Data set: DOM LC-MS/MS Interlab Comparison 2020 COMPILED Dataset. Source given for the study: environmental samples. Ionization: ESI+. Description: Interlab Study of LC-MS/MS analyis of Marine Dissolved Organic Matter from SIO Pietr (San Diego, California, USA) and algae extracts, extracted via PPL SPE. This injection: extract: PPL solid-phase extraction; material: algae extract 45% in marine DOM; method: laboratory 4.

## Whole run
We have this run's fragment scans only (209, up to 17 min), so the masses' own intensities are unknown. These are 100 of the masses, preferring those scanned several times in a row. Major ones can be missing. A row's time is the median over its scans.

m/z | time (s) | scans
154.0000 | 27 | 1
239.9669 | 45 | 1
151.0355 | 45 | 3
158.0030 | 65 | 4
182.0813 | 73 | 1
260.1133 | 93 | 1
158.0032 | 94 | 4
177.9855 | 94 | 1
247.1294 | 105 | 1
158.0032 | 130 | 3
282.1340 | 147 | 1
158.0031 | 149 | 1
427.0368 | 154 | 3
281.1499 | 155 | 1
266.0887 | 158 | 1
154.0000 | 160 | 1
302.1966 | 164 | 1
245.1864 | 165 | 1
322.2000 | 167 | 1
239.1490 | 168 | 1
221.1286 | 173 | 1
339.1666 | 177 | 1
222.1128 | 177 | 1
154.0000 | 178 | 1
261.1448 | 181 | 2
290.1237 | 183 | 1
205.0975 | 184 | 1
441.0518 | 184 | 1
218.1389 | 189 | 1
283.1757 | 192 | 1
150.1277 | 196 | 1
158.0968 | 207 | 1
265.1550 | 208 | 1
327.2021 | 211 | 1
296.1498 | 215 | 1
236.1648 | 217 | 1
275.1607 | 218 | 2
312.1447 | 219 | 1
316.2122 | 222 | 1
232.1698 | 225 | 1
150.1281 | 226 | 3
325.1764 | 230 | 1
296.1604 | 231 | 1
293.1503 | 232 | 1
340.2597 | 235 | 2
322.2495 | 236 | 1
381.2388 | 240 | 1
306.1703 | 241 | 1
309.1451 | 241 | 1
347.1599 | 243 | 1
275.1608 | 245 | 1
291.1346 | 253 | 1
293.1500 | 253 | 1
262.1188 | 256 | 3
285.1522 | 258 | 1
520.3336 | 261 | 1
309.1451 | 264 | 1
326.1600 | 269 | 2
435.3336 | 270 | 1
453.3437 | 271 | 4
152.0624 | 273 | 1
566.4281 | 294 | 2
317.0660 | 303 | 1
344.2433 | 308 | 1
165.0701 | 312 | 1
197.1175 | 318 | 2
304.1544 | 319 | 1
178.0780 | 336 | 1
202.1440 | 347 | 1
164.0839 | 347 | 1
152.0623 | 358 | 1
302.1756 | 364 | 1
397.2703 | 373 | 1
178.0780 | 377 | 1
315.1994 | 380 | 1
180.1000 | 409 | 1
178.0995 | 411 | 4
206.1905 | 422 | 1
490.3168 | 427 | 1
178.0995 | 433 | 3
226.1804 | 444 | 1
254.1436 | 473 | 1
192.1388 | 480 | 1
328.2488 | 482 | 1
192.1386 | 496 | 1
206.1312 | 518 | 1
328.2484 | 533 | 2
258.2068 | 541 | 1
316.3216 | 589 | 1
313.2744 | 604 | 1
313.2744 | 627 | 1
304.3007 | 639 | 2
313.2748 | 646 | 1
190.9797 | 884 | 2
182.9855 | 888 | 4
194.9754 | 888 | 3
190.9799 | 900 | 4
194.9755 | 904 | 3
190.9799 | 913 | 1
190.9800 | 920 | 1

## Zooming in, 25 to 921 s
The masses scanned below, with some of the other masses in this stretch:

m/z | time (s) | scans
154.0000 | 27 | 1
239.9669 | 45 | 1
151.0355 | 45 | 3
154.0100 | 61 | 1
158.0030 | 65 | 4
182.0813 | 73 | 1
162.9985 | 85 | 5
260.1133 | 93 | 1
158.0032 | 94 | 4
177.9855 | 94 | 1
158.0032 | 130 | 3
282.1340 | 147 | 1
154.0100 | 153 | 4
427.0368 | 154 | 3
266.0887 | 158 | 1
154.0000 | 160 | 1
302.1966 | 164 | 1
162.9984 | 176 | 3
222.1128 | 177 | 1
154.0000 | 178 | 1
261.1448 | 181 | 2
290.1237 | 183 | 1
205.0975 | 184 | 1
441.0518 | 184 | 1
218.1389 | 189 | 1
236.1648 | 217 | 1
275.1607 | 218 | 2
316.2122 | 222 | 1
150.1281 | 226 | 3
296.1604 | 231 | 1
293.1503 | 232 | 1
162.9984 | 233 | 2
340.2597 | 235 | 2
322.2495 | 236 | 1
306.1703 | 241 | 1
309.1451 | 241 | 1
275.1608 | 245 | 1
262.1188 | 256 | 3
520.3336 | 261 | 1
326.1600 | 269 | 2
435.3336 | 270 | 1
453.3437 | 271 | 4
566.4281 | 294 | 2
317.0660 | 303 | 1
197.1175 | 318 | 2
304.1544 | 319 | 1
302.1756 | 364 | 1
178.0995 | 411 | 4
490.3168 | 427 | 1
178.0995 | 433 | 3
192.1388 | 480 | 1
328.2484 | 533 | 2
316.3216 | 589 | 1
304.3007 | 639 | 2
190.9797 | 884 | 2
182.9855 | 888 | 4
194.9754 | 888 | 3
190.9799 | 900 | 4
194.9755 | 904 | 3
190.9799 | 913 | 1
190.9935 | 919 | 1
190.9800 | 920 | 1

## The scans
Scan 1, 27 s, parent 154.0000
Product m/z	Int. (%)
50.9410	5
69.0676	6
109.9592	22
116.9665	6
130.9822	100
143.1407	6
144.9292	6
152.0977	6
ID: Likely inorganic or metal-containing ion.

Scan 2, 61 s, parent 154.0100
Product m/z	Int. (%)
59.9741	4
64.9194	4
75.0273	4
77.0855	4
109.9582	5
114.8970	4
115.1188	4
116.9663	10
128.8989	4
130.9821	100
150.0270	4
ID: Likely inorganic or metal-containing ion.

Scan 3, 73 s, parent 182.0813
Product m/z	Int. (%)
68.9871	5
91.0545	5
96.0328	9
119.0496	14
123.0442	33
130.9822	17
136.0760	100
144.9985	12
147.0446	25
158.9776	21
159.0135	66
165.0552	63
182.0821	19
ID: [M+H]+ of C9H11NO3, probably Tyrosine, NC(Cc1ccc(O)cc1)C(=O)O. Class: Carboxylic acids and derivatives.
Peaks:
91.0545 = C7H7+ benzyl/tropylium
119.0496 = C8H7O+ (CH5NO2 lost)
123.0442 = C7H7O2+ (C2H5NO lost)
136.0760 = C8H10NO+ tyrosine immonium
147.0446 = C9H7O2+ (H2O + NH3 lost)
165.0552 = C9H9O3+ (NH3 lost)
182.0821 = C9H12NO3+ precursor
Structure candidates for C9H11NO3 [M+H]+, most likely first:
Tyrosine, NC(Cc1ccc(O)cc1)C(=O)O, p=86%
none of these, p=14%

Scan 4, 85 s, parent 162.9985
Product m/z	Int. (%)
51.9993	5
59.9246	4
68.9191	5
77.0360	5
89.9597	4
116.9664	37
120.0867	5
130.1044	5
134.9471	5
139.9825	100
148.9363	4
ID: Likely inorganic or metal-containing ion.

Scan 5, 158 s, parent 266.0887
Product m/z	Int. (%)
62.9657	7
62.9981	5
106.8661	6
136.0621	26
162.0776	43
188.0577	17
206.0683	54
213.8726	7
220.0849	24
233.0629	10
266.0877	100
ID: Likely formula C10H11N5O4 ([M+H]+, ion C10H12N5O4+). Class: Carboxylic acids and derivatives.
Peaks:
136.0621 = C5H6N5+
162.0776 = C7H8N5+
188.0577 = C8H6N5O+ (C2H6O3 lost)
206.0683 = C8H8N5O2+ (C2H4O2 lost)
266.0877 = C10H12N5O4+ precursor

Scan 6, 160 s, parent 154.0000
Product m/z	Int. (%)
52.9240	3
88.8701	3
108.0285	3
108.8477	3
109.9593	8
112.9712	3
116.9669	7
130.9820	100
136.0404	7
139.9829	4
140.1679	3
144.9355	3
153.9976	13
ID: Likely inorganic or metal-containing ion.

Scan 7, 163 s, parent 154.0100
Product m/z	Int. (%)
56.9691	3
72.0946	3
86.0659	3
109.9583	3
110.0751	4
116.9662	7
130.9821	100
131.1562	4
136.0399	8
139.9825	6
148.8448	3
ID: Likely inorganic or metal-containing ion.

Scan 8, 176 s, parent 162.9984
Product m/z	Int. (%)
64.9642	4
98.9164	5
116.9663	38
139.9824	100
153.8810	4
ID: Likely inorganic or metal-containing ion.

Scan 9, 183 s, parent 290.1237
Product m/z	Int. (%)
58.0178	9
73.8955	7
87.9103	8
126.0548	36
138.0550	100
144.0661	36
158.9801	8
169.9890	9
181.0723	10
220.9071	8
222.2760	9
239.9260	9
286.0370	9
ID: Best ion formula, uncertain: C12H20NO7+.
Peaks:
126.0548 = C6H8NO2+
138.0550 = C7H8NO2+
144.0661 = C6H10NO3+
Structure candidates for C12H19NO7 [M+H]+, most likely first:
C=C(C)C(=O)OC1OC(CO)C(O)C(O)C1NC(C)=O, p=13%
none of these, p=87%

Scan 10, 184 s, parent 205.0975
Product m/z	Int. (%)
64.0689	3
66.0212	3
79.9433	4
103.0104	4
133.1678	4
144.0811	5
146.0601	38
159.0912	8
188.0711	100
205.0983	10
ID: [M+H]+ of C11H12N2O2, probably Tryptophan, NC(Cc1c[nH]c2ccccc12)C(=O)O. Class: Indoles and derivatives.
Peaks:
144.0811 = C10H10N+ (CH3NO2 lost)
146.0601 = C9H8NO+ (C2H5NO lost)
159.0912 = C10H11N2+ tryptophan immonium
188.0711 = C11H10NO2+ (NH3 lost)
205.0983 = C11H13N2O2+ precursor
Structure candidates for C11H12N2O2 [M+H]+, most likely first:
Tryptophan, NC(Cc1c[nH]c2ccccc12)C(=O)O, p=82%
none of these, p=18%

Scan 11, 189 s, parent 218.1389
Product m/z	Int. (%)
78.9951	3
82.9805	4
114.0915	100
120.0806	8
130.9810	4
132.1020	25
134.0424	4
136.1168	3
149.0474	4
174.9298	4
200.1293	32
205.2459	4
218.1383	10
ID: Best ion formula, uncertain: C10H20NO4+. Another ion of the same compound would help confirm this.
Peaks:
114.0915 = C6H12NO+
120.0806 = C8H10N+
132.1020 = C6H14NO2+ (C4H6O2 lost)
218.1383 = C10H20NO4+ precursor

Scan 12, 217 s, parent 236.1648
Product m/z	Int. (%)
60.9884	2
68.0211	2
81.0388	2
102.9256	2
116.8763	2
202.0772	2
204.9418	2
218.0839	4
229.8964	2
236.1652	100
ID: Composition C14H22NO2+; not identified further. A better scan would help confirm this.

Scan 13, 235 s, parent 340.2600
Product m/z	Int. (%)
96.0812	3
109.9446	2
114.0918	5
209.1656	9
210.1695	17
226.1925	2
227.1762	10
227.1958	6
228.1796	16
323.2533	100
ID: Composition C18H34N3O3+; not identified further. A better scan would help confirm this. Much of the strong signal is not assigned to this ion.

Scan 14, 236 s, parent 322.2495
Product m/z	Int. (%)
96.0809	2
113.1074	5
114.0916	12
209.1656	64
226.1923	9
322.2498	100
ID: Best ion formula, uncertain: C18H32N3O2+.
Peaks:
113.1074 = C6H13N2+
114.0916 = C6H12NO+
209.1656 = C12H21N2O+
226.1923 = C12H24N3O+ (C6H8O lost)
322.2498 = C18H32N3O2+ precursor

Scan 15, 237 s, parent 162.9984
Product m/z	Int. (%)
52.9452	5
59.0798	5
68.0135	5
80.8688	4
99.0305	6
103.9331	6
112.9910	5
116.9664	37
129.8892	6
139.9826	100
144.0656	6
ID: Likely inorganic or metal-containing ion.

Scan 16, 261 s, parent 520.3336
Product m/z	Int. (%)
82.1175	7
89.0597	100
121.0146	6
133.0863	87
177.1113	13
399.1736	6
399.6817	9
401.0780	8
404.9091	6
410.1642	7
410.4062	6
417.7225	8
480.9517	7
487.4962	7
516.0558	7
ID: [M+NH4]+ of C22H46O12, probably undecaethylene glycol, OCCOCCOCCOCCOCCOCCOCCOCCOCCOCCOCCO. Class: Organooxygen compounds. A better scan would help confirm this.
Peaks:
89.0597 = C4H9O2+ (piece *CCOCCO)
133.0863 = C6H13O3+ (piece *CCOCCOCCO)
177.1113 = C8H17O4+ (piece *CCOCCOCCOCCO)
Structure candidates for C22H46O12 [M+NH4]+, most likely first:
undecaethylene glycol, OCCOCCOCCOCCOCCOCCOCCOCCOCCOCCOCCO, p=90%
none of these, p=10%

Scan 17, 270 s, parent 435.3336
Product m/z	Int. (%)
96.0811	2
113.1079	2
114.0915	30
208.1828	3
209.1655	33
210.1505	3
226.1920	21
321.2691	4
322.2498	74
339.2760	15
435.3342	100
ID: Best ion formula, uncertain: C24H43N4O3+.
Peaks:
114.0915 = C6H12NO+
209.1655 = C12H21N2O+
226.1920 = C12H24N3O+
322.2498 = C18H32N3O2+
339.2760 = C18H35N4O2+ (C6H8O lost)
435.3342 = C24H43N4O3+ precursor

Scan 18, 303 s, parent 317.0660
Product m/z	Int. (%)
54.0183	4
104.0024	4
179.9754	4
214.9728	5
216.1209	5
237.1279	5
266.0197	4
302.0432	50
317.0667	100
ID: Best ion formula, uncertain: C16H13O7+. Class: Flavonoids.
Peaks:
302.0432 = C15H10O7+•
317.0667 = C16H13O7+ precursor

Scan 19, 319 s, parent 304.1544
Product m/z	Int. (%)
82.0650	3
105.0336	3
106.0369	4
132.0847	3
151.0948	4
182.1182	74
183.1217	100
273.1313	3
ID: [M+H]+ of C17H21NO4; best candidate, uncertain: Cocaine, COC(=O)C1C(OC(=O)c2ccccc2)CC2CCC1N2C. Much of the strong signal is not assigned to this ion.

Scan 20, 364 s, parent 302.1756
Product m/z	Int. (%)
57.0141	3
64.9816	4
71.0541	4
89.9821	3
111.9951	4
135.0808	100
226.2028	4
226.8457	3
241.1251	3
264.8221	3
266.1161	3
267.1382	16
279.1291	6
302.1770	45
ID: Best ion formula, uncertain: C18H24NO3+. A better scan would help confirm this.
Peaks:
135.0808 = C9H11O+
267.1382 = C18H19O2+ (H2O + NH3 lost)
302.1770 = C18H24NO3+ precursor

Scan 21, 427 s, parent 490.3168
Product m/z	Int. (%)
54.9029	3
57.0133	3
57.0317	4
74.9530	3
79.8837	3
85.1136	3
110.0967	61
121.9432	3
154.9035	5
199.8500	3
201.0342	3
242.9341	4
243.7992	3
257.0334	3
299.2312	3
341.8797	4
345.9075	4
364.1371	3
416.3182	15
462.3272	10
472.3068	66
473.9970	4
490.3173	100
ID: Composition C28H44NO6+; not identified further. A better scan would help confirm this.
Peaks:
110.0967 = C7H12N+
472.3068 = C28H42NO5+ (H2O lost)
490.3173 = C28H44NO6+ precursor

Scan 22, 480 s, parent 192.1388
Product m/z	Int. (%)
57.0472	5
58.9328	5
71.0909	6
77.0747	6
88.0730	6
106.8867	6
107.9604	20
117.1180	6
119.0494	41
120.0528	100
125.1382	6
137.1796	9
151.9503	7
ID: Composition C12H18NO+; not identified further. Much of the strong signal is not assigned to this ion.

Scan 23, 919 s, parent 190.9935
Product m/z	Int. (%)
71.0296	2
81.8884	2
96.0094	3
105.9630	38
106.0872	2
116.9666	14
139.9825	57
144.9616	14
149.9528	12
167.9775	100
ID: Likely inorganic or metal-containing ion.

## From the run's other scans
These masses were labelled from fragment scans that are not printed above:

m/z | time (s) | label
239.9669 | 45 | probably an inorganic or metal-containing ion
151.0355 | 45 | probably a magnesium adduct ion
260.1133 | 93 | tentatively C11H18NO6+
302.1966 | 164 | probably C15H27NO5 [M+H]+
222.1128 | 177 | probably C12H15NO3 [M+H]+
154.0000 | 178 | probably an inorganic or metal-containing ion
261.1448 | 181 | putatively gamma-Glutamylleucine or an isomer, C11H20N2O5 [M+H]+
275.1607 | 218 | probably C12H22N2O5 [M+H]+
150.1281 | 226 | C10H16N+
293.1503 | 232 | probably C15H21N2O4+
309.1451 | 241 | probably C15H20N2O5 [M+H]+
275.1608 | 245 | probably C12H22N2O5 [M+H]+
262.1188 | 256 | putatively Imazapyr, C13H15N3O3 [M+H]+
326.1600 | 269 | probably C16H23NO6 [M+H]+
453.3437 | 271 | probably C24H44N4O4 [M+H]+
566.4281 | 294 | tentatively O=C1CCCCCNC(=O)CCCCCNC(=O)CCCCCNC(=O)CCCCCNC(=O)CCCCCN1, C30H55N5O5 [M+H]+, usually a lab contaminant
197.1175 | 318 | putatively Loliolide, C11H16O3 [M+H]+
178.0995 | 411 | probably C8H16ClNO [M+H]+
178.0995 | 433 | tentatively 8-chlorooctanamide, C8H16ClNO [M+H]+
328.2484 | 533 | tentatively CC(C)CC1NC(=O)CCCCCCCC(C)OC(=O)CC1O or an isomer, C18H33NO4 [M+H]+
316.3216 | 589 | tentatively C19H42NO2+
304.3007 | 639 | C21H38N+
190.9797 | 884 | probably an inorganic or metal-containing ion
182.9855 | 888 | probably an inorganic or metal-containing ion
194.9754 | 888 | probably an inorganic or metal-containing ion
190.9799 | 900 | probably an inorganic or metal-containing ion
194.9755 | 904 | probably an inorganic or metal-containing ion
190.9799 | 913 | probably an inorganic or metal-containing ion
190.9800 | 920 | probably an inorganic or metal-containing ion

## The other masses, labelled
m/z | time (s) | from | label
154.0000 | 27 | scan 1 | probably an inorganic or metal-containing ion
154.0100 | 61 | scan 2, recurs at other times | probably an inorganic or metal-containing ion (perhaps background, or a peak's tail)
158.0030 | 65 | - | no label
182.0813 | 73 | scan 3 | likely Tyrosine, C9H11NO3 [M+H]+
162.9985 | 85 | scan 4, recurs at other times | probably an inorganic or metal-containing ion (perhaps background, or a peak's tail)
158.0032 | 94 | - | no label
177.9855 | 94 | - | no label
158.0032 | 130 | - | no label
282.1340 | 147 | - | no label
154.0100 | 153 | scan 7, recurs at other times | probably an inorganic or metal-containing ion (perhaps background, or a peak's tail)
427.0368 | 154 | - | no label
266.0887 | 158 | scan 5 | probably C10H11N5O4 [M+H]+
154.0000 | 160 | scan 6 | probably an inorganic or metal-containing ion
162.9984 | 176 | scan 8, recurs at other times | probably an inorganic or metal-containing ion (perhaps background, or a peak's tail)
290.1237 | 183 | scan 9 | tentatively C12H20NO7+
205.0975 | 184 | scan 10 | likely Tryptophan, C11H12N2O2 [M+H]+
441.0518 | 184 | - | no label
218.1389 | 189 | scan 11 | tentatively C10H20NO4+
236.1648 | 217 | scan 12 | probably C14H22NO2+
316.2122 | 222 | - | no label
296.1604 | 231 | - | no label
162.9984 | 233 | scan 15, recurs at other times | probably an inorganic or metal-containing ion (perhaps background, or a peak's tail)
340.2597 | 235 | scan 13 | probably C18H34N3O3+ (the spectrum may be mixed)
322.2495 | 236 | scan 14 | tentatively C18H32N3O2+
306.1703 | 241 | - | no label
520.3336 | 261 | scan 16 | likely undecaethylene glycol, C22H46O12 [M+NH4]+, usually a lab contaminant
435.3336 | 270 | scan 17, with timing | probably [M+H-H2O]+ of the molecule that gives 453.3437 (C24H44N4O4)
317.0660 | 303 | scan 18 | tentatively C16H13O7+
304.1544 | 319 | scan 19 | tentatively Cocaine, C17H21NO4 [M+H]+ (the spectrum may be mixed)
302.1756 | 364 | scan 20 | tentatively C18H24NO3+
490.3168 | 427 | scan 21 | probably C28H44NO6+
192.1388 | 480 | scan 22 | probably C12H18NO+ (the spectrum may be mixed)
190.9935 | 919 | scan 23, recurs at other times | probably an inorganic or metal-containing ion (perhaps background, or a peak's tail)

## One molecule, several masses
- At 271 s, 2 masses probably come from one molecule, C24H44N4O4: 453.3437 [M+H]+ and 435.3336 [M+H-H2O]+.